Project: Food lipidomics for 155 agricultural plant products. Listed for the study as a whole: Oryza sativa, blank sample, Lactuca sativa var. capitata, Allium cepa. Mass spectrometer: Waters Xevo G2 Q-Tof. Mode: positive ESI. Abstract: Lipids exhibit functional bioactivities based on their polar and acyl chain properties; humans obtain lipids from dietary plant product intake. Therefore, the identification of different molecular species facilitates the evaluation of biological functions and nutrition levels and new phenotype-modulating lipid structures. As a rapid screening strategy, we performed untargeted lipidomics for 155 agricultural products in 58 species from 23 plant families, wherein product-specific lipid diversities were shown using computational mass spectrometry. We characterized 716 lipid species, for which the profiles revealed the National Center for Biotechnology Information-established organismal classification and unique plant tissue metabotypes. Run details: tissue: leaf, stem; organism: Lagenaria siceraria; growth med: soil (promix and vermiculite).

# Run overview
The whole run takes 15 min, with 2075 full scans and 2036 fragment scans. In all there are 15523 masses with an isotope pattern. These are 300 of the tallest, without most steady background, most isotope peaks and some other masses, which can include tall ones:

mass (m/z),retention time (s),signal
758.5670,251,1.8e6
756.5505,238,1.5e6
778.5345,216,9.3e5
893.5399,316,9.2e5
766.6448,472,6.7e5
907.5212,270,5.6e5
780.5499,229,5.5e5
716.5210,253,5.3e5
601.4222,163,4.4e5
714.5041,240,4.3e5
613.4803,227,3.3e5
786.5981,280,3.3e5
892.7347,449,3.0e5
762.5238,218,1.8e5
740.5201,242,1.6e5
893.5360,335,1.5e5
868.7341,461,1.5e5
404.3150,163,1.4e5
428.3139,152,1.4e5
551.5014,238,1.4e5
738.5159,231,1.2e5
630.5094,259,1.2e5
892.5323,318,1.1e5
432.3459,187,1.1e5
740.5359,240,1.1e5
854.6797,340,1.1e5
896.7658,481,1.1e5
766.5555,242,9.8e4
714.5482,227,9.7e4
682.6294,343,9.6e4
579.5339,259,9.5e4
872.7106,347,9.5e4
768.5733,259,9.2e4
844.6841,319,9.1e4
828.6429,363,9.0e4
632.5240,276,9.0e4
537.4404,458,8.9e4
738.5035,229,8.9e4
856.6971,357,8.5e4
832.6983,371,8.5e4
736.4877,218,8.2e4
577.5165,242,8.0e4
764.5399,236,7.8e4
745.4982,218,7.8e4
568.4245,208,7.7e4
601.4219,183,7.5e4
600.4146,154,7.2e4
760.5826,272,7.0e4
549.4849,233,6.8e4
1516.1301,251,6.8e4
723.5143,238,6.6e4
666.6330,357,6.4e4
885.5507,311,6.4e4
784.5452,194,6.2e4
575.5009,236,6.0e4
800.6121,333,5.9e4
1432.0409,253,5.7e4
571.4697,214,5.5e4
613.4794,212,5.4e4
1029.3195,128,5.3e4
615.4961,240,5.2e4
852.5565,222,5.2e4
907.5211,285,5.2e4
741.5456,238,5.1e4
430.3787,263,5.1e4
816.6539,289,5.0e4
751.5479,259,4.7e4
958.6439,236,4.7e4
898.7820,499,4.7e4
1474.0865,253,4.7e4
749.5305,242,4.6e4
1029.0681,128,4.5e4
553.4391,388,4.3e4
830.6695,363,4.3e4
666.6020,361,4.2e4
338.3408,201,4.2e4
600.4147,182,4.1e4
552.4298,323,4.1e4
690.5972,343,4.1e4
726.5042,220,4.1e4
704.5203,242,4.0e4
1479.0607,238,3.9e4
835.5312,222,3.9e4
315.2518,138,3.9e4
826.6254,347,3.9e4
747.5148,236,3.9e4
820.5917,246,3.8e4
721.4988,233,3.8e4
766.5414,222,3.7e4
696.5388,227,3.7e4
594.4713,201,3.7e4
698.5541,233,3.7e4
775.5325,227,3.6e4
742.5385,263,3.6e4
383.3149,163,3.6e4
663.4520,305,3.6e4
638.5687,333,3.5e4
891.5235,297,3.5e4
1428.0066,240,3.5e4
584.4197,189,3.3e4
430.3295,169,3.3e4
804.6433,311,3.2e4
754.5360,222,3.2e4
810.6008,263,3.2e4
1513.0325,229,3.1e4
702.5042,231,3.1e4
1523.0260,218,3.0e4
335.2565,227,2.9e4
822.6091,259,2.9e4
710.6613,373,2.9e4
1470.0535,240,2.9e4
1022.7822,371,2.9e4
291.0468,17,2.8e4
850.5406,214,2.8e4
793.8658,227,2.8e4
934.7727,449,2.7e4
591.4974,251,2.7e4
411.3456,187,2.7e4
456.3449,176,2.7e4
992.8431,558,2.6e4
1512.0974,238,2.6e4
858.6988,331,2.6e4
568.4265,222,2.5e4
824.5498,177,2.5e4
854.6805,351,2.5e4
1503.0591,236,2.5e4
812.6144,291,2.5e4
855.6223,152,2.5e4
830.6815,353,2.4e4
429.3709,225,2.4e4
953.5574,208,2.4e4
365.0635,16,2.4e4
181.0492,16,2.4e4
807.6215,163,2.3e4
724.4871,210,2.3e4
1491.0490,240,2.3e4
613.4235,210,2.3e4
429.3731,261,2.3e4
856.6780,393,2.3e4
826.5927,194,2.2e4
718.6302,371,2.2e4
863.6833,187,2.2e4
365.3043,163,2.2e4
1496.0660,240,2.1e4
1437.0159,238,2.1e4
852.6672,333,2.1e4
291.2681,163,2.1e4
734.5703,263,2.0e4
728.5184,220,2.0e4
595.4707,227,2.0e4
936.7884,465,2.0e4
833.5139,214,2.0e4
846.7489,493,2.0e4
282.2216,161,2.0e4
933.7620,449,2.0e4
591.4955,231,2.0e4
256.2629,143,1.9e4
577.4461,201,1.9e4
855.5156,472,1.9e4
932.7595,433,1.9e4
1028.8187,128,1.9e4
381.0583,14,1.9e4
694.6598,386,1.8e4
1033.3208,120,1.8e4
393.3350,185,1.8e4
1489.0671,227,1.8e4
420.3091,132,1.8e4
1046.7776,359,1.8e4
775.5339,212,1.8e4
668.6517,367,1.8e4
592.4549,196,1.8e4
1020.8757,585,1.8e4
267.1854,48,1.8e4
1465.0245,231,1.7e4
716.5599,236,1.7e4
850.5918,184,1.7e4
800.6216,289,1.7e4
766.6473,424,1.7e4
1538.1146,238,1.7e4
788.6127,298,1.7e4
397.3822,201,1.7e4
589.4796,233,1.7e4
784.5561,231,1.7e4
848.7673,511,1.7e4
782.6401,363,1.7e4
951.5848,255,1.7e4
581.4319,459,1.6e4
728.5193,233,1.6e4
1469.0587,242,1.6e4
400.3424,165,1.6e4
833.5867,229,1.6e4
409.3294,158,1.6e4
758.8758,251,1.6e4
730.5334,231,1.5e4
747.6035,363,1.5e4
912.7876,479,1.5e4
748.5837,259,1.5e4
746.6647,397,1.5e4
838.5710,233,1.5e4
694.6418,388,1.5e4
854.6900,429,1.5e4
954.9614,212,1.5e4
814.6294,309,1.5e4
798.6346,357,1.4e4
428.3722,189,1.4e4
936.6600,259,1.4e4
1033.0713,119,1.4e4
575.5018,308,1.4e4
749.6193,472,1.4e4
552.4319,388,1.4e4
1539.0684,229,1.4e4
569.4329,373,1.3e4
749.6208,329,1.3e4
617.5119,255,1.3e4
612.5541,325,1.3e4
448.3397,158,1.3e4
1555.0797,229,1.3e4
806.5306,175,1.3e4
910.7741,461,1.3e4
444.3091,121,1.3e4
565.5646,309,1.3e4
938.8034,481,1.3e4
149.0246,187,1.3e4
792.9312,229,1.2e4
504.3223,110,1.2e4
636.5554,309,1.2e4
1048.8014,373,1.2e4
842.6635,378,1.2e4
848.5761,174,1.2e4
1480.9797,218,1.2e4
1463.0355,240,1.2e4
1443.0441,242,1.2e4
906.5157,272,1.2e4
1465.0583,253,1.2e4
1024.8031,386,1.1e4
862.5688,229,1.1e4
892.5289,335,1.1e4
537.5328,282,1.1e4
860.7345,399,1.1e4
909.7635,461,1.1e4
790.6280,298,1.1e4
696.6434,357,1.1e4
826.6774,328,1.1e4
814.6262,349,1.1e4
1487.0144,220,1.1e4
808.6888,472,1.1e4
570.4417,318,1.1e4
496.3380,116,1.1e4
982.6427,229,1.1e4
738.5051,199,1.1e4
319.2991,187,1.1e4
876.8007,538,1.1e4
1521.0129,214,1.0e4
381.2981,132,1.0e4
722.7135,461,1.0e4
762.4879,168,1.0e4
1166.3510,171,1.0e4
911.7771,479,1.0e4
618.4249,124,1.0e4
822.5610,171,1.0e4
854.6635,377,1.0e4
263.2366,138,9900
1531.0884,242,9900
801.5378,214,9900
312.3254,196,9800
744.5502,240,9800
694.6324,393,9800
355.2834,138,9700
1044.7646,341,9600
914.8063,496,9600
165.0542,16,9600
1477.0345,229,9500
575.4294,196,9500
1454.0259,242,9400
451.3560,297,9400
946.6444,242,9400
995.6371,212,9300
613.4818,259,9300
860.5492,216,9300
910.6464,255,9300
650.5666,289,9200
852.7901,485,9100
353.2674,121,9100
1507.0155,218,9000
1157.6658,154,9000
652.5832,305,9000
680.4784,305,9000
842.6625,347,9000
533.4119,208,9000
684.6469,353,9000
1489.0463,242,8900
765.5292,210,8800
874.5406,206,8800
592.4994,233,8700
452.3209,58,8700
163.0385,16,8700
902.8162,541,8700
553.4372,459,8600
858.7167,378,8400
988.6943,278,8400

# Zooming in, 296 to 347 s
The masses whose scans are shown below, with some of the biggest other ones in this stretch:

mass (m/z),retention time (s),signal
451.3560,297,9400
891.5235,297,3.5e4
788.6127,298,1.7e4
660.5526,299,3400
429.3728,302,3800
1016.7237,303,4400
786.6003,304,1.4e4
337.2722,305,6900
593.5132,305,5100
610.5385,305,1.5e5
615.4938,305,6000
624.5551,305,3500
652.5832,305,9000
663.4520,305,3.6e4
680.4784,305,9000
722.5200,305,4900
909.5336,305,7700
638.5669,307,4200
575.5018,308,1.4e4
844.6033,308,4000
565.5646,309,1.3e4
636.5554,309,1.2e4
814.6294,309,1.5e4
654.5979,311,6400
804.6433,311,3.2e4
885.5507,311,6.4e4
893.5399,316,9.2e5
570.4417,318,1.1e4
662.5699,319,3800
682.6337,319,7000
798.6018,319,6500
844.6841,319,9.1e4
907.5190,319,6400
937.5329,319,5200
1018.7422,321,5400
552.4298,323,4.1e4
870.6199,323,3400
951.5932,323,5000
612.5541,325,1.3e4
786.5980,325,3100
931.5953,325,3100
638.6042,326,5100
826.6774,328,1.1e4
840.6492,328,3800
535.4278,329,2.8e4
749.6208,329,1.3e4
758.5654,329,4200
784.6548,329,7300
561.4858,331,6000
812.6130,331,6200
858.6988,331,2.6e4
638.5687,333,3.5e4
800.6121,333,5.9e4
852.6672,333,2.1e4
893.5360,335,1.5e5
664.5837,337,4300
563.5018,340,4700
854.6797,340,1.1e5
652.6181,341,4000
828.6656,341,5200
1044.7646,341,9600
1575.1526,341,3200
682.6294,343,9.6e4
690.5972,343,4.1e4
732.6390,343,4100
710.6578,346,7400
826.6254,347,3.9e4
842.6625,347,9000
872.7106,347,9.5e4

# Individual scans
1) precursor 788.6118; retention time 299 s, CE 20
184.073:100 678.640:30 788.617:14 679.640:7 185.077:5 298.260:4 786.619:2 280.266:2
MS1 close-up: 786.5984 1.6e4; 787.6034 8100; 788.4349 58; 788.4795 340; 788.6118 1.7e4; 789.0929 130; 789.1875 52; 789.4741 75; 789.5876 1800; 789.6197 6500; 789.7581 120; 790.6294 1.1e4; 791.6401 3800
PC 36:1, C44H86NO8P, [M+H]+; phosphatidylcholine by its class-specific fragments. Only the total of carbons and double bonds is known.
Assigned peaks: 788.617: precursor; 678.640: C43H84NO4+; 184.073: C5H15NO4P+

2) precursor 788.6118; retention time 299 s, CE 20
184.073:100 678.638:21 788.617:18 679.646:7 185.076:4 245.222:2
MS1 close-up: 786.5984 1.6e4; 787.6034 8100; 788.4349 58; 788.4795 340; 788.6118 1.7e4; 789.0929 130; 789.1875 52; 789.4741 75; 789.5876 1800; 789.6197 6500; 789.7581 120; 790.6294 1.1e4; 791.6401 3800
PC 36:1, C44H86NO8P, [M+H]+; phosphatidylcholine by its class-specific fragments. Sum composition; the individual chains are not resolved.
Assigned peaks: 788.617: precursor; 678.638: C43H84NO4+; 184.073: C5H15NO4P+

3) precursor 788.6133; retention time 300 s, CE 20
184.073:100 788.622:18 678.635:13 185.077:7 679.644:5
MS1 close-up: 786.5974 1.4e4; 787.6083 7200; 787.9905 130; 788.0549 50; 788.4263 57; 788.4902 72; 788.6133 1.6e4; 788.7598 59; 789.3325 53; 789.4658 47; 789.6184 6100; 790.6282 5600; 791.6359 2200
Lipid: PC 36:1 (C44H86NO8P, [M+H]+). Only the total of carbons and double bonds is known.
Assigned peaks: 788.622: precursor; 184.073: C5H15NO4P+

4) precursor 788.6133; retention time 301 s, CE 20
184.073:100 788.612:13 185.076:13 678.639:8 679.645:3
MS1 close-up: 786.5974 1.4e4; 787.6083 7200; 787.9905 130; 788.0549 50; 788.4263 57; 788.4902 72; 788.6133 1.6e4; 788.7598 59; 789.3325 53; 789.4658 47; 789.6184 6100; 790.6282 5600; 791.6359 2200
Fragments are those of a phosphatidylcholine. Mass fits PC 36:1, C44H86NO8P, as [M+H]+. Sum composition; the individual chains are not resolved.
Assigned peaks: 788.612: precursor; 678.639: C43H84NO4+; 184.073: C5H15NO4P+

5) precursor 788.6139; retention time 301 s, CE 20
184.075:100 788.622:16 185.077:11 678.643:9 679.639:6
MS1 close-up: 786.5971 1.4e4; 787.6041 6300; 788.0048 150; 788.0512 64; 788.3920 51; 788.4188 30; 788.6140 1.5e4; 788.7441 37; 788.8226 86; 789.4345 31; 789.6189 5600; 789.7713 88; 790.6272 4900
Lipid: PC 36:1 (C44H86NO8P, [M+H]+). Only the total of carbons and double bonds is known.
Assigned peaks: 788.622: precursor; 678.643: C43H84NO4+; 184.075: C5H15NO4P+

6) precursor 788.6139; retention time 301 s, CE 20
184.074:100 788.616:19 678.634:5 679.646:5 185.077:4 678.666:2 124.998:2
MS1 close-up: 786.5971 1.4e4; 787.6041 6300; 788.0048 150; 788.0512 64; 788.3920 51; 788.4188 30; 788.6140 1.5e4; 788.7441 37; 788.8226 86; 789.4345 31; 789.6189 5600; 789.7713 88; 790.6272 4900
[M+H]+ of PC 36:1, C44H86NO8P (rule-based lipid annotation).
Assigned peaks: 184.074: C5H15NO4P+

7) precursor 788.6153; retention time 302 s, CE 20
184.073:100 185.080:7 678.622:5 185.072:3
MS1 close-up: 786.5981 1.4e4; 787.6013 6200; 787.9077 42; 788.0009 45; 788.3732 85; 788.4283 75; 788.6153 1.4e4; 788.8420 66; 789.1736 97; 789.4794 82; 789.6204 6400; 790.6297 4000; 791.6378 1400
Level 3: PC 36:1 | C44H86NO8P | [M+H]+. Only the total of carbons and double bonds is known.
Assigned peaks: 184.073: C5H15NO4P+

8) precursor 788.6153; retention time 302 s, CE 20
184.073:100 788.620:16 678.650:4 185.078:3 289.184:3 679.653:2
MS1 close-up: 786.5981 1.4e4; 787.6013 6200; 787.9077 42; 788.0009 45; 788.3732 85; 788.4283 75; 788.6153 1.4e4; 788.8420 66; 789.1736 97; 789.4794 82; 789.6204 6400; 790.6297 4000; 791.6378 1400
Level 3: PC 36:1 | C44H86NO8P | [M+H]+.
Assigned peaks: 788.620: precursor; 184.073: C5H15NO4P+

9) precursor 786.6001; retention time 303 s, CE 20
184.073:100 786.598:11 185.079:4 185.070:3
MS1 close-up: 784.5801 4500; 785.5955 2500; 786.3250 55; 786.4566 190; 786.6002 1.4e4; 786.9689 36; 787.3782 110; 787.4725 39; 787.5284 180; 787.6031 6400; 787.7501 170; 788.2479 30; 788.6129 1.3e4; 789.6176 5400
phosphatidylcholine; PC 36:2; C44H84NO8P; [M+H]+. Sum composition; the individual chains are not resolved.
Assigned peaks: 786.598: precursor; 184.073: C5H15NO4P+

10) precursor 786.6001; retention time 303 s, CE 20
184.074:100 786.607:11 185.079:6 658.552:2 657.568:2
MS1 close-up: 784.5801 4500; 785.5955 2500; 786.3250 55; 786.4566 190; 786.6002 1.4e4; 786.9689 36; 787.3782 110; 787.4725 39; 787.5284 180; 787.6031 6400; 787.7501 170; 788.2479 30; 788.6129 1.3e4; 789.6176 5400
Lipid: PC 36:2 (C44H84NO8P, [M+H]+). Sum composition; the individual chains are not resolved.
Assigned peaks: 786.607: precursor; 184.074: C5H15NO4P+

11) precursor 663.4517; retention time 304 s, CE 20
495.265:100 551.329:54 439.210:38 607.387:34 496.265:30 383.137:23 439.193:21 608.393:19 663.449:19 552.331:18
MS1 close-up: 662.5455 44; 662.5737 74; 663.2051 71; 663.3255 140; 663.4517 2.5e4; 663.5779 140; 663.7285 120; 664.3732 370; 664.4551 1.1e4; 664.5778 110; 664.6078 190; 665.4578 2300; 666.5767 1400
Neutral formula C42H63O4P ([M+H]+); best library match Tris(2,4-di-tert-butylphenyl)phosphate, SMILES CC(C)(C)c1ccc(OP(=O)(Oc2ccc(C(C)(C)C)cc2C(C)(C)C)Oc2ccc(C(C)(C)C)cc2C(C)(C)C)c(C(C)(C)C)c1. Regioisomers cannot be ruled out by MS2. Belongs to Organic acids and derivatives > Organic phosphoric acids and derivatives.
Assigned peaks: 663.449: precursor; 551.329: C34H48O4P+; 495.265: C30H40O4P+

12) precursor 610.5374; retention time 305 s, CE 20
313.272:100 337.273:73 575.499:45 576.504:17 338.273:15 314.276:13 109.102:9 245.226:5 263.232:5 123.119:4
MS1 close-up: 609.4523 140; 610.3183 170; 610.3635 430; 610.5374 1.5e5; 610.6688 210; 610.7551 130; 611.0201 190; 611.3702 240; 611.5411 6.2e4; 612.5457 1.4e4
Level 3: DG 16:0_18:2 | C37H68O5 | [M+NH4]+.
Assigned peaks: 337.273: C21H37O3+; 245.226: C18H29+; 109.102: C8H13+

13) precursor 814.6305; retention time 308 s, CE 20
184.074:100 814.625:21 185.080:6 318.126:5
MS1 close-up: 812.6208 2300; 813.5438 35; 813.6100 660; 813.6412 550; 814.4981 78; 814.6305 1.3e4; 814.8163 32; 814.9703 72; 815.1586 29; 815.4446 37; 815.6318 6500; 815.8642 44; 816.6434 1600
Lipid: PC 38:2 (C46H88NO8P, [M+H]+). Only the total of carbons and double bonds is known.
Assigned peaks: 814.625: precursor; 318.126: C17H21NO3P+; 184.074: C5H15NO4P+

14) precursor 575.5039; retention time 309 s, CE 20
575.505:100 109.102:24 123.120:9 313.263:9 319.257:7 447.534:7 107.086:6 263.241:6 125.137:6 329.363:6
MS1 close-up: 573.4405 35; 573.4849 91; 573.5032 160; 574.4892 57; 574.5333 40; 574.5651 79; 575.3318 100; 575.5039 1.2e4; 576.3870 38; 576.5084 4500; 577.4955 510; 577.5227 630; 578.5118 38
Ion formula probably C37H67O4+. A better scan would help confirm this.

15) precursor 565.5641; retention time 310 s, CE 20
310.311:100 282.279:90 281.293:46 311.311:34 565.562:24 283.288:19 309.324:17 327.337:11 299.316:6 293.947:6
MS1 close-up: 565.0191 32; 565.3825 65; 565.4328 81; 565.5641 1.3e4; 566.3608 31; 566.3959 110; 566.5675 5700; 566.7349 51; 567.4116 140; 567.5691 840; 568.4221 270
[M+H]+ of C36H72N2O2; a weak lead is N-[2-(hexadecanoylamino)ethyl]octadecanamide, CCCCCCCCCCCCCCCCCC(=O)NCCNC(=O)CCCCCCCCCCCCCCC or something close to it. A better scan would help confirm this. Confidence 0.61.
Assigned peaks: 565.562: precursor; 327.337: C20H43N2O+; 310.311: C20H40NO+; 282.279: C18H36NO+

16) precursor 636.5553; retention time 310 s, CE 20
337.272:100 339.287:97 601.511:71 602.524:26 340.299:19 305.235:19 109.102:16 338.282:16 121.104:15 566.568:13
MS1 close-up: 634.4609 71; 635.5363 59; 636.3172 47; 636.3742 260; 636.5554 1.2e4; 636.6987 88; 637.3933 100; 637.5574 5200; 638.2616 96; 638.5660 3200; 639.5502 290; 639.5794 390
Ion formula C39H74NO5+; adduct and structure open. A better scan would help confirm this.

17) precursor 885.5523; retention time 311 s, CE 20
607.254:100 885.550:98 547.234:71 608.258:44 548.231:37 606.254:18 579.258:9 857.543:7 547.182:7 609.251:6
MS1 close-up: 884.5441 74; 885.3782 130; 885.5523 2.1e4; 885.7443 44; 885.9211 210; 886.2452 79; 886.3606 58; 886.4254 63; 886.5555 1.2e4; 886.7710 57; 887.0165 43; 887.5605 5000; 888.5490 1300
Ion C55H73N4O6+, likely [M+H]+ of C55H72N4O6; structure open. Confidence 0.89. Class: Tetrapyrroles and derivatives.
Assigned peaks: 885.550: precursor; 607.254: C35H35N4O6+; 579.258: C34H35N4O5+; 548.231: C34H32N2O5+•; 547.234: C33H31N4O4+

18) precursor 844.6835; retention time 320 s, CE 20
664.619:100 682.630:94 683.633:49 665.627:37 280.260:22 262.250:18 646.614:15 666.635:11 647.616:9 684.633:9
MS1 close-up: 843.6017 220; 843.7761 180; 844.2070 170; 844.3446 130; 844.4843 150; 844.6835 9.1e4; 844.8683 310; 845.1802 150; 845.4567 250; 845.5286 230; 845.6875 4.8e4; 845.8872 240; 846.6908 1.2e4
Ion C48H94NO10+, likely [M+H]+ of C48H93NO10; structure open. Confidence 0.97. Class: Sphingolipids.
Assigned peaks: 683.633: C46H83O3+; 682.630: C46H82O3+•; 666.635: C46H82O2+•; 665.627: C46H81O2+; 664.619: C46H80O2+•; 647.616: C46H79O+; 646.614: C42H80NO3+

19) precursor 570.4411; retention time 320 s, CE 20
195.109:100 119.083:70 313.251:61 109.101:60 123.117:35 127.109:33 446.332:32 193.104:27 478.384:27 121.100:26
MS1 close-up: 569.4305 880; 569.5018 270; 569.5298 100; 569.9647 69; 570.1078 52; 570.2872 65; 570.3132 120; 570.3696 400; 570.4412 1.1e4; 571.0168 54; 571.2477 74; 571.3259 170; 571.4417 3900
Fragments with one fitting formula: 123.117 C9H15+, 109.101 C8H13+.

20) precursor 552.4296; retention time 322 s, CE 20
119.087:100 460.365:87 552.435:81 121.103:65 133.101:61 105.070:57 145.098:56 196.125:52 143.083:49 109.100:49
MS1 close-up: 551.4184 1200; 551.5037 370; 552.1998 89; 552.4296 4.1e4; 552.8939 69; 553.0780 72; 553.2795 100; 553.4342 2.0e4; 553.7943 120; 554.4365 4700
Fragments with one fitting formula: 105.070 C8H9+.

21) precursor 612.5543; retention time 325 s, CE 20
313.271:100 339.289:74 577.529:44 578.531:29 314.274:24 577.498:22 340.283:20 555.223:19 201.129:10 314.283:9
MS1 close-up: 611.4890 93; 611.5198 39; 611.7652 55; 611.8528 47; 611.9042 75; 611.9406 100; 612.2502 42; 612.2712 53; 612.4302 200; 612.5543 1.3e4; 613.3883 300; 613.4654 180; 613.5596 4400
Ion formula C37H74NO5+; adduct and structure open. A better scan would help confirm this.

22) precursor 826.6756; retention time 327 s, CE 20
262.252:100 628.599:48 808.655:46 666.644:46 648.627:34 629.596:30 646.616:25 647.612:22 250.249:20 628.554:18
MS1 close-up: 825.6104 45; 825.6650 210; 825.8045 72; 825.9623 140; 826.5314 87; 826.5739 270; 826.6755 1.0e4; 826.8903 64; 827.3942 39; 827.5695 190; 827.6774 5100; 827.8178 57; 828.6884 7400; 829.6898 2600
Likely the lipid HexCer 42:2;O3 (C48H91NO9, [M+H]+). Confidence 0.75.
Assigned peaks: 666.644: C42H84NO4+; 648.627: C42H82NO3+; 647.612: C46H79O+; 646.616: C42H80NO3+; 628.554: C37H74NO6+; 262.252: C18H32N+

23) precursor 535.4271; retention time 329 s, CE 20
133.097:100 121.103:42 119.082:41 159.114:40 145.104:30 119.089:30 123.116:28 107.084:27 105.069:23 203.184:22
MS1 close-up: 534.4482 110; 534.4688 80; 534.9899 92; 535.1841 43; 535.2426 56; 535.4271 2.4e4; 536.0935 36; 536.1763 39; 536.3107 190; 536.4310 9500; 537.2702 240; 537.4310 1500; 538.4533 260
Ion formula probably C40H55+. Some main peaks are unassigned, so the spectrum may be mixed.

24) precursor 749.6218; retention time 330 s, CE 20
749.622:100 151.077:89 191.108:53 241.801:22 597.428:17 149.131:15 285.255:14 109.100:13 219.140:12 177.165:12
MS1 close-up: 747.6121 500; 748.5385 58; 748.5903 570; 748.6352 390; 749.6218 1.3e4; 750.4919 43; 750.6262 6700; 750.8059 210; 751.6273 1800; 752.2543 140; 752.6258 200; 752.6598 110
Ion formula probably C53H81O2+.

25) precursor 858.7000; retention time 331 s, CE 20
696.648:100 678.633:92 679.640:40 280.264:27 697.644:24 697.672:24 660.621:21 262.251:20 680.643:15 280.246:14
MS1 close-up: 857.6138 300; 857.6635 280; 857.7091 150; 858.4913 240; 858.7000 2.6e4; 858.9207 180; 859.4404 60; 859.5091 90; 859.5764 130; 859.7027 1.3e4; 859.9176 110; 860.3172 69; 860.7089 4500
Ion C49H96NO10+, likely [M+H]+ of C49H95NO10; structure open. Confidence 0.96. Class: Sphingolipids.
Assigned peaks: 697.672: C44H89O5+; 696.648: C43H86NO5+; 679.640: C47H83O2+; 678.633: C47H82O2+•; 660.621: C47H80O+•; 280.264: C18H34NO+

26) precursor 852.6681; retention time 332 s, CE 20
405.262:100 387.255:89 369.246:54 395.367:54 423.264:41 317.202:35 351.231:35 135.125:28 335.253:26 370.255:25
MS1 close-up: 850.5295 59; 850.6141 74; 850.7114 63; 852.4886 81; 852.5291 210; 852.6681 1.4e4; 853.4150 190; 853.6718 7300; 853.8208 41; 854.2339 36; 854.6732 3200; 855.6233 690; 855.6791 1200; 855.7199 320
Ion formula probably C53H90NO7+. A better scan would help confirm this. Confidence 0.82.
Assigned peaks: 423.264: C23H37NO6+•; 405.262: C24H37O5+; 395.367: C29H47+; 387.255: C24H35O4+; 370.255: C27H32N+; 369.246: C27H31N+•; 351.231: C24H31O2+

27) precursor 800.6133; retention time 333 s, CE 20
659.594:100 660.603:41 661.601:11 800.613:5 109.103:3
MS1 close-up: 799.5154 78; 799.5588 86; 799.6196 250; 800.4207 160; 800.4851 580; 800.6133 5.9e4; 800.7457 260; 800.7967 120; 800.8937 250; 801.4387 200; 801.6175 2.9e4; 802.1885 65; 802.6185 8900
Lipid: PE 40:2 (C45H86NO8P, [M+H]+).
Assigned peaks: 800.613: precursor; 660.603: C39H83NO4P+

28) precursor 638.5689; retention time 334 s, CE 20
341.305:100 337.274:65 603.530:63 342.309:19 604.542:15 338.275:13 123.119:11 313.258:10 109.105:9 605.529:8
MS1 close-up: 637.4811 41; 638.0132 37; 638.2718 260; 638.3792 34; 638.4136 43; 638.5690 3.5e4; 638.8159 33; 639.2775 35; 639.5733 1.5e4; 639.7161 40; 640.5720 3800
Ion C39H76NO5+, likely [M+NH4]+ of C39H72O5; structure open. Confidence 0.92. Class: Glycerolipids. A better scan would help confirm this.
Assigned peaks: 604.542: C39H72O4+•; 341.305: C21H41O3+; 337.274: C21H37O3+

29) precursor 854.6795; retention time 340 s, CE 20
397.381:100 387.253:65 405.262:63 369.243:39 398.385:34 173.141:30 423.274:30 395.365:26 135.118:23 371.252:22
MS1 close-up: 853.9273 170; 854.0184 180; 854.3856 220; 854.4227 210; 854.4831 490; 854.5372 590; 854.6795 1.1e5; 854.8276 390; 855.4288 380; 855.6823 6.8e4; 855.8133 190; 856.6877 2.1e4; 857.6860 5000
Ion formula C53H92NO7+; adduct and structure open. Confidence 0.92. Class: Steroids and steroid derivatives.
Assigned peaks: 423.274: C24H39O6+; 405.262: C24H37O5+; 387.253: C24H35O4+; 369.243: C24H33O3+; 135.118: C10H15+

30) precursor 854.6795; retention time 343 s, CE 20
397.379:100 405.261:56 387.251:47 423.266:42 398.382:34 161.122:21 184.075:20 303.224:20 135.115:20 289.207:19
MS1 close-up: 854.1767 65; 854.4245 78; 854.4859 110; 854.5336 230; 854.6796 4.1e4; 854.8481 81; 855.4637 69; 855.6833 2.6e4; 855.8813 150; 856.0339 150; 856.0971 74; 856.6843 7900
Ion formula C53H92NO7+; adduct and structure open. A better scan would help confirm this.

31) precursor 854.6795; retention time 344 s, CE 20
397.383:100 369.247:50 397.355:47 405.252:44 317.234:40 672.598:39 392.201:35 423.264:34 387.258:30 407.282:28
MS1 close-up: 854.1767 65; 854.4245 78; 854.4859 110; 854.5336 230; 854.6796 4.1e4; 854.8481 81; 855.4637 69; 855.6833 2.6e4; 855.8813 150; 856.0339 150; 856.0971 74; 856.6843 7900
Ion formula C53H92NO7+; adduct and structure open. A better scan would help confirm this. Confidence 0.95.
Assigned peaks: 672.598: C43H78NO4+; 423.264: C23H37NO6+•; 407.282: C24H39O5+; 405.252: C23H35NO5+•; 397.383: C29H49+; 387.258: C27H33NO+•; 369.247: C27H31N+•; 317.234: C17H33O5+

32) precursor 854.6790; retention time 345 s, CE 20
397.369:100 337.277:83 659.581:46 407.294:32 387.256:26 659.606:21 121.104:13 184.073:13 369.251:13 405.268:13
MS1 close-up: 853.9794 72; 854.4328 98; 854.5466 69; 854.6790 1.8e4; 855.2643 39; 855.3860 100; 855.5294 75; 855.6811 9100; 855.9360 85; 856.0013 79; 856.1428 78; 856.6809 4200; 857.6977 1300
Ion formula probably C53H92NO7+. A better scan would help confirm this. Confidence 0.73.
Assigned peaks: 407.294: C28H39O2+; 405.268: C27H35NO2+•; 397.369: C25H49O3+; 369.251: C20H35NO5+•; 337.277: C24H35N+•

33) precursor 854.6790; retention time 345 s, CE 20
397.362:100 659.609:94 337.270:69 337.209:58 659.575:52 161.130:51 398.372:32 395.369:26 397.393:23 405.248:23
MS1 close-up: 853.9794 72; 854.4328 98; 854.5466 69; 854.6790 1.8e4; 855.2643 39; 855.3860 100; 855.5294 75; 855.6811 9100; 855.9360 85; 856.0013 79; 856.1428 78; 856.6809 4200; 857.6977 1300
Ion formula probably C53H92NO7+. A better scan would help confirm this.

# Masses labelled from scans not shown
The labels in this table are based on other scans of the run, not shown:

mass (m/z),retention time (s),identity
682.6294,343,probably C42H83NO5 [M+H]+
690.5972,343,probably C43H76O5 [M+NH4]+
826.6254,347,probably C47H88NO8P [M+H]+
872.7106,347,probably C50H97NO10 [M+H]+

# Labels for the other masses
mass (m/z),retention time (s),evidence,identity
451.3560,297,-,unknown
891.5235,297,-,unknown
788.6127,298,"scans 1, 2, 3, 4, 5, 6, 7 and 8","PC 36:1, C44H86NO8P [M+H]+"
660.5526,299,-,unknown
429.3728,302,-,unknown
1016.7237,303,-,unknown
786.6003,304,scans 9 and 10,"PC 36:2, C44H84NO8P [M+H]+"
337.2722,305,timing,probably an in-source fragment of the molecule that gives 610.5385 (DG 16:0_18:2)
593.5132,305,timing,probably [M+H]+ of the molecule that gives 610.5385 (DG 16:0_18:2)
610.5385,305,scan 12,"DG 16:0_18:2, C37H68O5 [M+NH4]+"
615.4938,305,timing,probably [M+Na]+ of the molecule that gives 610.5385 (DG 16:0_18:2)
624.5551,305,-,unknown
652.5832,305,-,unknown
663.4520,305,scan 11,"putatively Tris(2,4-di-tert-butylphenyl)phosphate, C42H63O4P [M+H]+, usually a lab contaminant"
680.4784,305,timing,"probably [M+NH4]+ of the molecule that gives 663.4520 (putatively Tris(2,4-di-tert-butylphenyl)phosphate), usually a lab contaminant"
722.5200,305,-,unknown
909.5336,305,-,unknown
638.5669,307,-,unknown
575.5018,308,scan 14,tentatively C37H67O4+
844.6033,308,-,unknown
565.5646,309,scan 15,"tentatively N-[2-(hexadecanoylamino)ethyl]octadecanamide or an isomer, C36H72N2O2 [M+H]+, usually a lab contaminant"
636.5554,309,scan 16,probably C39H74NO5+
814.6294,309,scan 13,"PC 38:2, C46H88NO8P [M+H]+"
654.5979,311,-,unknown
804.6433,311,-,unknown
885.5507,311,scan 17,probably C55H72N4O6 [M+H]+
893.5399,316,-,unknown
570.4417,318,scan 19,unknown
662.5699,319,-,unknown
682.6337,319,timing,probably an in-source fragment of the molecule that gives 844.6841 (C48H93NO10)
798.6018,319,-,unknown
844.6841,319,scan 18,probably C48H93NO10 [M+H]+
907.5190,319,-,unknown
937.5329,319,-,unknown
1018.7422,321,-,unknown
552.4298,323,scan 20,unknown
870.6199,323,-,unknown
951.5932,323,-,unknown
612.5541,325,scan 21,probably C37H74NO5+
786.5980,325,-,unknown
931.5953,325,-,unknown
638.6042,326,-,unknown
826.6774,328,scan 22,"likely HexCer 42:2;O3, C48H91NO9 [M+H]+"
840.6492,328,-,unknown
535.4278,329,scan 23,tentatively C40H55+ (the spectrum may be mixed)
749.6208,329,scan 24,tentatively C53H81O2+
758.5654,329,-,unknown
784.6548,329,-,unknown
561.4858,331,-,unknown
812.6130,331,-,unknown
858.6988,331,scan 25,probably C49H95NO10 [M+H]+
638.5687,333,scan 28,probably C39H72O5 [M+NH4]+
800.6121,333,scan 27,"PE 40:2, C45H86NO8P [M+H]+"
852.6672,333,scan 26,tentatively C53H90NO7+
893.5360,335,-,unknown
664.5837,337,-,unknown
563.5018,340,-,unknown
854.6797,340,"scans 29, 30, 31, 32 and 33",C53H92NO7+
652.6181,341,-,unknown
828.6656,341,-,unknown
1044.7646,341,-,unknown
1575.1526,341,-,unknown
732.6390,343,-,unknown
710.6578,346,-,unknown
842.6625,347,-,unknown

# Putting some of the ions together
- At 305 s, 4 masses probably come from one molecule, DG 16:0_18:2 (C37H68O5): 610.5385 [M+NH4]+, 593.5132 [M+H]+, 615.4938 [M+Na]+ and 337.2722 fragment.
- At 305 s, 2 masses probably come from one molecule, putatively Tris(2,4-di-tert-butylphenyl)phosphate (C42H63O4P), usually a lab contaminant: 663.4520 [M+H]+ and 680.4784 [M+NH4]+.
- At 319 s, 2 masses probably come from one molecule, C48H93NO10: 844.6841 [M+H]+ and 682.6337 fragment.